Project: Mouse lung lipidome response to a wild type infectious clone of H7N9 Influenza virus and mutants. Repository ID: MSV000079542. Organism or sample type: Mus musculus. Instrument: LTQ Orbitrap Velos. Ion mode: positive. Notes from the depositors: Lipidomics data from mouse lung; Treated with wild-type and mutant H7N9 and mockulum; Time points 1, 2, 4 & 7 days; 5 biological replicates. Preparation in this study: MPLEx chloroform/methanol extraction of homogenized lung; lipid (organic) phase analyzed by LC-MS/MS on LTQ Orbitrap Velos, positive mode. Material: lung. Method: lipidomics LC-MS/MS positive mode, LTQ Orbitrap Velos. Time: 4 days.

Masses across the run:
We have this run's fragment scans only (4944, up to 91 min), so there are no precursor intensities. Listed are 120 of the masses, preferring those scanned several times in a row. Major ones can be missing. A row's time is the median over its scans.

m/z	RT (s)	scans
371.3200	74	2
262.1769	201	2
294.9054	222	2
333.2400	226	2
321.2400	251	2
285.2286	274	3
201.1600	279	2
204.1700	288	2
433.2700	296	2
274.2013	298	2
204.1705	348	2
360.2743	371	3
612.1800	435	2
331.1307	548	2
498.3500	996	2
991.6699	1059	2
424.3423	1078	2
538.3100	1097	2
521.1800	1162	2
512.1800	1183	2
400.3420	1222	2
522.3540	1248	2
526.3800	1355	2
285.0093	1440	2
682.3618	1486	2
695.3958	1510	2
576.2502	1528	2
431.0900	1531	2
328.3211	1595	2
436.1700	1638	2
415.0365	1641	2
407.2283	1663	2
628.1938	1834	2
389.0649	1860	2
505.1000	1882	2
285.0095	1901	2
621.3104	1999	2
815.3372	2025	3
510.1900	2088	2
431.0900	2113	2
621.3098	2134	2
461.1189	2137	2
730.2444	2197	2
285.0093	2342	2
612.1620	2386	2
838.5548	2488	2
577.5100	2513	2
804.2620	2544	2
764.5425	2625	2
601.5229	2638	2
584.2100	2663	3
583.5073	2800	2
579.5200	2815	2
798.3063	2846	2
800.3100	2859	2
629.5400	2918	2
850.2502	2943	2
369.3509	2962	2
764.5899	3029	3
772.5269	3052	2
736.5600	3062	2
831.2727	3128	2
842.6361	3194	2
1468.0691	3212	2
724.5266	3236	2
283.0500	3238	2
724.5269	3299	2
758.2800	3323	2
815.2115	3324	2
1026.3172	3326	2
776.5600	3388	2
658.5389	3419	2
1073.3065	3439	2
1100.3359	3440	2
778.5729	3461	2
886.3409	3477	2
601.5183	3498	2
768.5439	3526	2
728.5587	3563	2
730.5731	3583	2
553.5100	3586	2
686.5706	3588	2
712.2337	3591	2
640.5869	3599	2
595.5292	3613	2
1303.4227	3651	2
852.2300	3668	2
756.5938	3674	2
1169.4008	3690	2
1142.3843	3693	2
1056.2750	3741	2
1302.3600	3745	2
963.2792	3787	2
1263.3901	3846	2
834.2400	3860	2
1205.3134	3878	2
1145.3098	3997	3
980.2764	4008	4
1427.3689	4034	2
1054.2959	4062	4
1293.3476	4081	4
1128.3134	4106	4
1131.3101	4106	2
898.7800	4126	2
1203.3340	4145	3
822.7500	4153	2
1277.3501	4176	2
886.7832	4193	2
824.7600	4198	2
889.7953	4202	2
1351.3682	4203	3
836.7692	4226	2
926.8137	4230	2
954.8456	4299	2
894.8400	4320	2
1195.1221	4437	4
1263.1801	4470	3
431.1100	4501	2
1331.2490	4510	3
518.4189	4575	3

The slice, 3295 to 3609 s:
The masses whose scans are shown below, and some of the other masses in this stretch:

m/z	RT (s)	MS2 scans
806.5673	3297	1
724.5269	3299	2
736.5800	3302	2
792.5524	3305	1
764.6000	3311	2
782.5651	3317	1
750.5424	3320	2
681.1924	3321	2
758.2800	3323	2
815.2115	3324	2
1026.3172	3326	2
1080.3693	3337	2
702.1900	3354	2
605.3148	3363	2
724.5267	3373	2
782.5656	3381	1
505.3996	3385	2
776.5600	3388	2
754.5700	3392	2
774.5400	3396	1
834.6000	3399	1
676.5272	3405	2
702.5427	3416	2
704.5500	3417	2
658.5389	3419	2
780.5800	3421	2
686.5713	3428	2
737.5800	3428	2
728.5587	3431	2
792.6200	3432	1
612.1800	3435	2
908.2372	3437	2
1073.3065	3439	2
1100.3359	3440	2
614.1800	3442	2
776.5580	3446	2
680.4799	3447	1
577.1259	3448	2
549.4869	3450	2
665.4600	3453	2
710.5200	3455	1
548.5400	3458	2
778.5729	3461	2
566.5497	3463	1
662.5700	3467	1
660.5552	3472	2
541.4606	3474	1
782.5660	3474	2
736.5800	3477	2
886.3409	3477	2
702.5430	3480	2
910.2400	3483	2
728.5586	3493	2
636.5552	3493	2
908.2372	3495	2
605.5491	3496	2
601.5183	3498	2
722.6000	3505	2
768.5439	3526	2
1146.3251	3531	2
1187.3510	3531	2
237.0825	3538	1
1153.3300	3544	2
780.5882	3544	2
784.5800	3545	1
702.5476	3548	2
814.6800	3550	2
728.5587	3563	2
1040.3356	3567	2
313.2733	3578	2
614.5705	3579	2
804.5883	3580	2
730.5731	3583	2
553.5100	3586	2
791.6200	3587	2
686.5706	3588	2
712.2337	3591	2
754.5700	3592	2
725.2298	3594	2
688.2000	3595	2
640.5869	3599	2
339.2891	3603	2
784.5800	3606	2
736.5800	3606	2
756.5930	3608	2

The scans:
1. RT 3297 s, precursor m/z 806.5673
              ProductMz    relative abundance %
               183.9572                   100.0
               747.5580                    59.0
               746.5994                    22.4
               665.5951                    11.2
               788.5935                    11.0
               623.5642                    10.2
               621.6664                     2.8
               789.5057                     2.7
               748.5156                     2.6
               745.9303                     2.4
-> Ion formula probably C44H82NNaO8P+. Another ion of the same compound would help confirm this.

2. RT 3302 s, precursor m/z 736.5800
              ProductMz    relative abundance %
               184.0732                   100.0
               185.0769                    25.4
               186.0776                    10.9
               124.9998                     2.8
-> Tentatively the lipid PC O-32:0;O (C40H82NO8P, [M+H]+). (p = 0.83).
Fragment ions: m/z 184.0732 C5H15NO4P+

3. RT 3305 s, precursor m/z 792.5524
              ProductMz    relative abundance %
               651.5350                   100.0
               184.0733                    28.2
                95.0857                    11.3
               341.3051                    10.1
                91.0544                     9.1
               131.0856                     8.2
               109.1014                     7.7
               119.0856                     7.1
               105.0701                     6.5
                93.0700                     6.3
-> Ion formula C45H79NO8P+; adduct and structure open. (p = 1.00). Likely class: Glycerophospholipids.
Fragment ions: m/z 91.0544 C7H7+; m/z 93.0700 C7H9+; m/z 95.0857 C7H11+; m/z 105.0701 C8H9+; m/z 109.1014 C8H13+; m/z 119.0856 C9H11+; m/z 131.0856 C10H11+; m/z 184.0733 C5H15NO4P+; m/z 341.3051 C21H41O3+; m/z 651.5350 C43H71O4+

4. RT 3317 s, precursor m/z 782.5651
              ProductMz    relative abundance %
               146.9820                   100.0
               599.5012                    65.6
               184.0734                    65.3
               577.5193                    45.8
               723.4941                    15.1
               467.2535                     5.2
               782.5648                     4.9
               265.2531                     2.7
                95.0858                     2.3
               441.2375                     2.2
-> Lipid PC 34:1 (C42H82NO8P, [M+Na]+); chains and positions are not fixed. (p = 0.97).
Fragment ions: m/z 146.9820 C2H5NaO4P+; m/z 467.2535 C23H41NaO6P+; m/z 723.4941 C39H73NaO8P+; m/z 782.5648 C42H82NNaO8P+ (precursor)

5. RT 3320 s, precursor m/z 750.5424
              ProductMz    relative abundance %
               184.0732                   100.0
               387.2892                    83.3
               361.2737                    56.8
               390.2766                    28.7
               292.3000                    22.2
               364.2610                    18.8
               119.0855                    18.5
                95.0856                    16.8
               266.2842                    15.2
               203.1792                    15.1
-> Ion formula C43H77NO7P+; adduct and structure open. (p = 1.00). Likely class: Glycerophospholipids.
Fragment ions: m/z 95.0856 C7H11+; m/z 119.0855 C9H11+; m/z 184.0732 C5H15NO4P+; m/z 203.1792 C15H23+; m/z 266.2842 C18H36N+; m/z 292.3000 C20H38N+; m/z 361.2737 C23H37O3+; m/z 364.2610 C18H39NO4P+; m/z 387.2892 C25H39O3+; m/z 390.2766 C20H41NO4P+

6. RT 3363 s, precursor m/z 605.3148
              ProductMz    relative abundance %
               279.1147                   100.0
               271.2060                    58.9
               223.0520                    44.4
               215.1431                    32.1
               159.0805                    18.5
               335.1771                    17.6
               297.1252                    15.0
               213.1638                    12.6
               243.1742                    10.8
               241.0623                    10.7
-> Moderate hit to Bis (2,4-di-tert-butylphenyl) pentaerythritol diphosphite, CC(C)(C)c1ccc(OP2OCC3(COP(Oc4ccc(C(C)(C)C)cc4C(C)(C)C)OC3)CO2)c(C(C)(C)C)c1; C33H50O6P2 as [M+H]+. The formula is firmer than the structure.
Fragment ions: m/z 159.0805 C11H11O+; m/z 213.1638 C16H21+; m/z 215.1431 C15H19O+; m/z 223.0520 C11H12O3P+; m/z 243.1742 C17H23O+; m/z 271.2060 C19H27O+; m/z 279.1147 C15H20O3P+; m/z 335.1771 C19H28O3P+

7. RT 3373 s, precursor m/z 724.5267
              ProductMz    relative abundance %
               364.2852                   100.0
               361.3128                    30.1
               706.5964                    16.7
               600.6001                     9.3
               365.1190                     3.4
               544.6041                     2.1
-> Ion formula probably C41H75NO7P+. This scan alone may not settle the call. (p = 0.74).
Fragment ions: m/z 364.2852 C22H38NO3+

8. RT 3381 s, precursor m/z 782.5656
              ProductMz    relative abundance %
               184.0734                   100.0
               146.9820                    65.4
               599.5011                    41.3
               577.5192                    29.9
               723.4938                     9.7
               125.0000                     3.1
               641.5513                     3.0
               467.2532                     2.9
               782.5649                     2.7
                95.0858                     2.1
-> Ion formula C42H82NNaO8P+; adduct and structure open. (p = 0.97). Likely class: Glycerophospholipids.
Fragment ions: m/z 146.9820 C2H5NaO4P+; m/z 723.4938 C39H73NaO8P+; m/z 782.5649 C42H82NNaO8P+ (precursor)

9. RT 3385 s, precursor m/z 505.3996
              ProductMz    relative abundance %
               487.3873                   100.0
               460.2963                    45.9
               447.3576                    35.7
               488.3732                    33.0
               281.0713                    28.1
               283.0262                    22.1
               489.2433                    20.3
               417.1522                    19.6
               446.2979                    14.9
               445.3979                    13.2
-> Ion formula C30H53N2O4+; adduct and structure open. (p = 0.93).
Fragment ions: m/z 447.3576 C27H47N2O3+; m/z 487.3873 C30H51N2O3+; m/z 488.3732 C30H50NO4+

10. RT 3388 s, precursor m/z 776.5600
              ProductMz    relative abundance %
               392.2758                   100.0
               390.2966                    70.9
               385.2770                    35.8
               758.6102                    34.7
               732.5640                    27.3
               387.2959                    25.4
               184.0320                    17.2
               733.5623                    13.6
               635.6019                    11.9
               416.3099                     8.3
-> Ion formula C45H79NO7P+; adduct and structure open. This scan alone may not settle the call.

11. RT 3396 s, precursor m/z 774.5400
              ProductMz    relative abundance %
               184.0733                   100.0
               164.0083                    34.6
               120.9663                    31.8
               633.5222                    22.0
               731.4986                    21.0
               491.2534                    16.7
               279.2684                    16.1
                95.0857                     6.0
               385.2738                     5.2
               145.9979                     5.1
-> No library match. Formula: undetermined. Precursor loses C2H8NO4P to 633.5222. Fragments with one fitting formula: 95.0857 C7H11+.

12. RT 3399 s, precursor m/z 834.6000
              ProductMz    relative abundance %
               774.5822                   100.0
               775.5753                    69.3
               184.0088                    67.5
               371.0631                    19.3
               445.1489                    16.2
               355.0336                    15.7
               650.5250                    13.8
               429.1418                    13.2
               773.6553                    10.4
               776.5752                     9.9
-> Tentatively the lipid PC 40:6 (C48H84NO8P, [M+H]+).

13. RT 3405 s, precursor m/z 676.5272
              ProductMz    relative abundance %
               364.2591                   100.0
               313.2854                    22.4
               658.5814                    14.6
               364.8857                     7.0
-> Ion formula C37H75NO7P+; adduct and structure open. (p = 0.91). Likely class: Glycerophospholipids.
Fragment ions: m/z 364.2591 C22H36O4+•

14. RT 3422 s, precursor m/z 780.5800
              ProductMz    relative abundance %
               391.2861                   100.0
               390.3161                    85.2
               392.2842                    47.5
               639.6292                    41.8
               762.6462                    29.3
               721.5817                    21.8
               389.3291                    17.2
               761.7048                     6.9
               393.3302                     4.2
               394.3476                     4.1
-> Ion formula probably C45H81NO7P+. What was isolated is the M+2 isotope of that ion. (p = 0.54)

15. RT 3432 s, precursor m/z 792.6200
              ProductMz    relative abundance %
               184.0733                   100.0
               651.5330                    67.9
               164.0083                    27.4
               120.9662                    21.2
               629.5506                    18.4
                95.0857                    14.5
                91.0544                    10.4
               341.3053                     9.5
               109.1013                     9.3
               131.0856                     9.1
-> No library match. Formula: undetermined. Fragments with one fitting formula: 131.0856 C10H11+, 109.1013 C8H13+, 95.0857 C7H11+, 91.0544 C7H7+.

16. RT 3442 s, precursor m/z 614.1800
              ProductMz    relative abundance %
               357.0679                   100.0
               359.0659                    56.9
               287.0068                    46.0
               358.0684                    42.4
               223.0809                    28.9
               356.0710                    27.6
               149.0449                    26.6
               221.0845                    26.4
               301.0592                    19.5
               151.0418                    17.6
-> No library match. Ranked ion formulas (unconfirmed): C29H32N3O10S+ 0.12.

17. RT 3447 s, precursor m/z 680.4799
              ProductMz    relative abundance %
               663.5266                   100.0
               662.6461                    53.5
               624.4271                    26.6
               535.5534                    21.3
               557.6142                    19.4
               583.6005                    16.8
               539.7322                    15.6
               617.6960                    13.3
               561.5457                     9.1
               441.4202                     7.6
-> Ion formula probably C42H67NO4P+. Another ion of the same compound would help confirm this. Some main peaks are unassigned, so the spectrum may be mixed.

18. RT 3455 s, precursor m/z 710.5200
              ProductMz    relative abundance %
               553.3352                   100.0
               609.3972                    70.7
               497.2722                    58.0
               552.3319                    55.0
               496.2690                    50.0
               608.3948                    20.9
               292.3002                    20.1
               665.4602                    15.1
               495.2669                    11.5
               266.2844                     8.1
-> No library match. Ranked ion formulas (unconfirmed): C40H72NO9+ 0.69. The first would be C40H71NO9 as [M+H]+. If C40H72NO9+: assigned ions: 665.4602 C38H65O9+, 609.3972 C34H57O9+, 553.3352 C30H49O9+, 497.2722 C26H41O9+, 292.3002 C20H38N+, 266.2844 C18H36N+.

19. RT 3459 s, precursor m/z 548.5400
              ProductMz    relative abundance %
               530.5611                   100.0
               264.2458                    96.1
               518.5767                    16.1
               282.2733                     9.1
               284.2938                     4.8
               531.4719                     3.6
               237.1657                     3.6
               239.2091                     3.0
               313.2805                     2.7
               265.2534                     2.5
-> Ion formula C36H70NO2+; adduct and structure open. This scan alone may not settle the call. Some main peaks are unassigned, so the spectrum may be mixed.

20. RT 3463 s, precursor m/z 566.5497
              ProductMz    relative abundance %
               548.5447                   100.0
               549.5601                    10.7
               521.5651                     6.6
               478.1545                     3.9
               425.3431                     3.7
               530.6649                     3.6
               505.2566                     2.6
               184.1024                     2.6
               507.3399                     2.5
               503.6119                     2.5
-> Ion formula probably C36H72NO3+.

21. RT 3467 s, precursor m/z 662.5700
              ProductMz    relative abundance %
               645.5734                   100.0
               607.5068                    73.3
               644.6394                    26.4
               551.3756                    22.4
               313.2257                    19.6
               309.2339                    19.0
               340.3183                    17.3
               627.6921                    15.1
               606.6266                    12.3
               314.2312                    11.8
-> Ion formula probably C41H76NO5+.

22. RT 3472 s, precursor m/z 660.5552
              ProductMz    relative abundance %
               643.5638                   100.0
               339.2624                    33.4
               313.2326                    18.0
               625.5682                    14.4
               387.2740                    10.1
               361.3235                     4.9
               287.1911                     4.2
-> Ion formula probably C41H74NO5+. This scan alone may not settle the call. Some main peaks are unassigned, so the spectrum may be mixed.

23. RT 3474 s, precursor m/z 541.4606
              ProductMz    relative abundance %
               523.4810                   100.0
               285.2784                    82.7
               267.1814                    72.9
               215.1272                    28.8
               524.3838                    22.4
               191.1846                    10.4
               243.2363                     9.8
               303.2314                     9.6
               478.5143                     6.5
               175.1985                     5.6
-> Ion formula C36H61O3+; adduct and structure open. This scan alone may not settle the call. Some main peaks are unassigned, so the spectrum may be mixed.

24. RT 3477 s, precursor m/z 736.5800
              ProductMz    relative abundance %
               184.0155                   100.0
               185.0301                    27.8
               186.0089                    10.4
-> Tentatively the lipid PC O-32:0;O (C40H82NO8P, [M+H]+). This scan alone may not settle the call. (p = 0.77).
Fragment ions: m/z 184.0155 C7H7NO3P+

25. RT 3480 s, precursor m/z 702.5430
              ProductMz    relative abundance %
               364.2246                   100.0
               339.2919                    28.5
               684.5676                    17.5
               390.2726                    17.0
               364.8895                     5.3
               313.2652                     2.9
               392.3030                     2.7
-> Ion C39H77NO7P+, likely [M+H]+ of C39H76NO7P; structure open. (p = 0.92). Likely class: Glycerophospholipids. This scan alone may not settle the call.
Fragment ions: m/z 339.2919 C24H37N+•; m/z 364.2246 C17H35NO5P+

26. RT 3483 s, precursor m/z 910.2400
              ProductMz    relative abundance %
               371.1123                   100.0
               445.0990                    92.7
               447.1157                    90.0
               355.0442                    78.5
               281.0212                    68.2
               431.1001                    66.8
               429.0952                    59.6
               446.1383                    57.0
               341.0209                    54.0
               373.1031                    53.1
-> Reads as siloxane background ion. This scan alone may not settle the call. (p = 0.93)

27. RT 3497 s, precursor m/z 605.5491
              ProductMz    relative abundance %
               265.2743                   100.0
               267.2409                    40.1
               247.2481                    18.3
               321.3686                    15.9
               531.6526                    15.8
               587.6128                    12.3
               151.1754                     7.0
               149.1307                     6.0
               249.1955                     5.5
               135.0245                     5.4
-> Ion formula probably C39H73O4+.

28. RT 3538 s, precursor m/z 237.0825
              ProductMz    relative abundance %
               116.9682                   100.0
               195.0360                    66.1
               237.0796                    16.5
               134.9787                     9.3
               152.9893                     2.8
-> Reads as inorganic or metal-containing ion. (p = 0.93)

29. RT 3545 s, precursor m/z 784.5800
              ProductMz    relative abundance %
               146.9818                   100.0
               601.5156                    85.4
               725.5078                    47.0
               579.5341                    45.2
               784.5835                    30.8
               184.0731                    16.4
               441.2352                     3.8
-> Ion formula probably C42H84NNaO8P+. (p = 0.63). Likely class: Glycerophospholipids.
Fragment ions: m/z 146.9818 C2H5NaO4P+; m/z 601.5156 C37H70NaO4+; m/z 725.5078 C39H75NaO8P+; m/z 784.5835 C42H84NNaO8P+ (precursor)

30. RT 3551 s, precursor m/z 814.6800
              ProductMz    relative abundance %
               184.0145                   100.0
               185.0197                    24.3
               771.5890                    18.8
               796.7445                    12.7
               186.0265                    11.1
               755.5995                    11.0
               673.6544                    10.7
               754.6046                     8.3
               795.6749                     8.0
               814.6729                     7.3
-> Ion formula probably C46H93N3O6P+. Another ion of the same compound would help confirm this.

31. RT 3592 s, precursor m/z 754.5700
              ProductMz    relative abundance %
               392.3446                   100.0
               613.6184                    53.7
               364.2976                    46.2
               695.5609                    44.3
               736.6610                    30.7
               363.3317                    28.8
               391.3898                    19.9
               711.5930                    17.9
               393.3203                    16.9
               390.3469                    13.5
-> Ion formula probably C43H81NO7P+. This scan alone may not settle the call. (p = 0.69).
Fragment ions: m/z 364.2976 C19H43NO3P+; m/z 613.6184 C42H79NO+•; m/z 695.5609 C41H78NO5P+•

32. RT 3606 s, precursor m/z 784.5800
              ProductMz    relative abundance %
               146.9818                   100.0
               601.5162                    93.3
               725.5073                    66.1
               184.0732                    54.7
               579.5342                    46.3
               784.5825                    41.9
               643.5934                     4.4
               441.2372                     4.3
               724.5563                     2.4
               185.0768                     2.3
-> Ion formula probably C42H84NNaO8P+. (p = 0.63).
Fragment ions: m/z 146.9818 C2H5NaO4P+; m/z 441.2372 C21H39NaO6P+; m/z 725.5073 C39H75NaO8P+; m/z 784.5825 C42H84NNaO8P+ (precursor)

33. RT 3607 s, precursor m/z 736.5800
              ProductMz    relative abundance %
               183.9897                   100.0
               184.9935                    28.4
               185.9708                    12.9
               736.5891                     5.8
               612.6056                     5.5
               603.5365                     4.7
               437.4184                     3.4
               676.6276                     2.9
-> Ion formula probably C40H83NO8P+. This scan alone may not settle the call. Some main peaks are unassigned, so the spectrum may be mixed.

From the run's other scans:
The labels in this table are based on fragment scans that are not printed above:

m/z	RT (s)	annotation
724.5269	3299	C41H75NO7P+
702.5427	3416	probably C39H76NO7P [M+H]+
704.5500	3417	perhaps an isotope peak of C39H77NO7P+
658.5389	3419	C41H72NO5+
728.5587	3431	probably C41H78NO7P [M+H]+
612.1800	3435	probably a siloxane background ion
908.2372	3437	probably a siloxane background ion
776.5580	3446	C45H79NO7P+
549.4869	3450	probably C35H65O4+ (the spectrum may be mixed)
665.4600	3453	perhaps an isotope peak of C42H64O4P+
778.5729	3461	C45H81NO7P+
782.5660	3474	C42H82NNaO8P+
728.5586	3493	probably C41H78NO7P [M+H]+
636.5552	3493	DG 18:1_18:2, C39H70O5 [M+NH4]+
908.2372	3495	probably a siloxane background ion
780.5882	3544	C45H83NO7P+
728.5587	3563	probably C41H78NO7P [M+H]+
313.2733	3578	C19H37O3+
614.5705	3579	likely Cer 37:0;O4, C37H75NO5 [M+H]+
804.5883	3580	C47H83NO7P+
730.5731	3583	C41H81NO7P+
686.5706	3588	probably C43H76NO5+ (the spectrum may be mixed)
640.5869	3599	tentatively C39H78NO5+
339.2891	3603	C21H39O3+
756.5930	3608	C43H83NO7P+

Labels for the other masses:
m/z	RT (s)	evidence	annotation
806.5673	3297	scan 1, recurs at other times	tentatively C44H82NNaO8P+ (perhaps background, or a peak's tail)
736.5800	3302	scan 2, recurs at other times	tentatively PC O-32:0;O, C40H82NO8P [M+H]+ (perhaps background, or a peak's tail)
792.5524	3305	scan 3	C45H79NO8P+
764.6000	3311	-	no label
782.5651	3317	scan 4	PC 34:1, C42H82NO8P [M+Na]+
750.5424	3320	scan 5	C43H77NO7P+
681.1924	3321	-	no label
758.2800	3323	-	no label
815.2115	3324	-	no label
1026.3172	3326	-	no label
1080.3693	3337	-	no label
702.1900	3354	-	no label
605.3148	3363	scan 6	tentatively Bis (2,4-di-tert-butylphenyl) pentaerythritol diphosphite or an isomer, C33H50O6P2 [M+H]+, usually a lab contaminant
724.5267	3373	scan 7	tentatively C41H75NO7P+
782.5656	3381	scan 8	C42H82NNaO8P+
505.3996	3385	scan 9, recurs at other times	C30H53N2O4+ (perhaps background, or a peak's tail)
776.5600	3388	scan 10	probably C45H79NO7P+
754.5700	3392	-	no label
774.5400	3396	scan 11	no label
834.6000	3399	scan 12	tentatively PC 40:6, C48H84NO8P [M+H]+
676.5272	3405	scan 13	C37H75NO7P+
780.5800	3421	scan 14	perhaps an isotope peak of C45H81NO7P+
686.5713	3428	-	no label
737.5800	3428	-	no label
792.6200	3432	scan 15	no label
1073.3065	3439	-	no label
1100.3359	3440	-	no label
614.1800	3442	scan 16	no label
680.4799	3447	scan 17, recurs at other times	tentatively C42H67NO4P+ (the spectrum may be mixed) (perhaps background, or a peak's tail)
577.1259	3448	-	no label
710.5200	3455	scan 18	no label
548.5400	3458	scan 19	probably C36H70NO2+ (the spectrum may be mixed)
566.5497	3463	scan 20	tentatively C36H72NO3+
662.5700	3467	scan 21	tentatively C41H76NO5+
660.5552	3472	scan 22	tentatively C41H74NO5+ (the spectrum may be mixed)
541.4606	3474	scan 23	probably C36H61O3+ (the spectrum may be mixed)
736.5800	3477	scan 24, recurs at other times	tentatively PC O-32:0;O, C40H82NO8P [M+H]+ (perhaps background, or a peak's tail)
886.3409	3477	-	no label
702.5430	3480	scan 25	probably C39H76NO7P [M+H]+
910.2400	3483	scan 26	probably a siloxane background ion
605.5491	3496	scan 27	tentatively C39H73O4+
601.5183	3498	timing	probably [M+H-H2O]+ of the molecule that gives 636.5552 (DG 18:1_18:2)
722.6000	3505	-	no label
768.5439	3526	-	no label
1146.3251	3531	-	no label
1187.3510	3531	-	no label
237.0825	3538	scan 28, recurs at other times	probably an inorganic or metal-containing ion (perhaps background, or a peak's tail)
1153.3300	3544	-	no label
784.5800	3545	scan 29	tentatively C42H84NNaO8P+
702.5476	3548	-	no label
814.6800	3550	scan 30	tentatively C46H93N3O6P+
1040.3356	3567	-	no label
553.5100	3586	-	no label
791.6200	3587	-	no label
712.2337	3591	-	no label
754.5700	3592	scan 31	tentatively C43H81NO7P+
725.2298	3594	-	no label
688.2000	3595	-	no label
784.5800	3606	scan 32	tentatively C42H84NNaO8P+
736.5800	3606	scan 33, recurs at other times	tentatively C40H83NO8P+ (the spectrum may be mixed) (perhaps background, or a peak's tail)

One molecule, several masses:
- At 3493 s, 2 masses probably come from one molecule, DG 18:1_18:2 (C39H70O5): 636.5552 [M+NH4]+ and 601.5183 [M+H-H2O]+.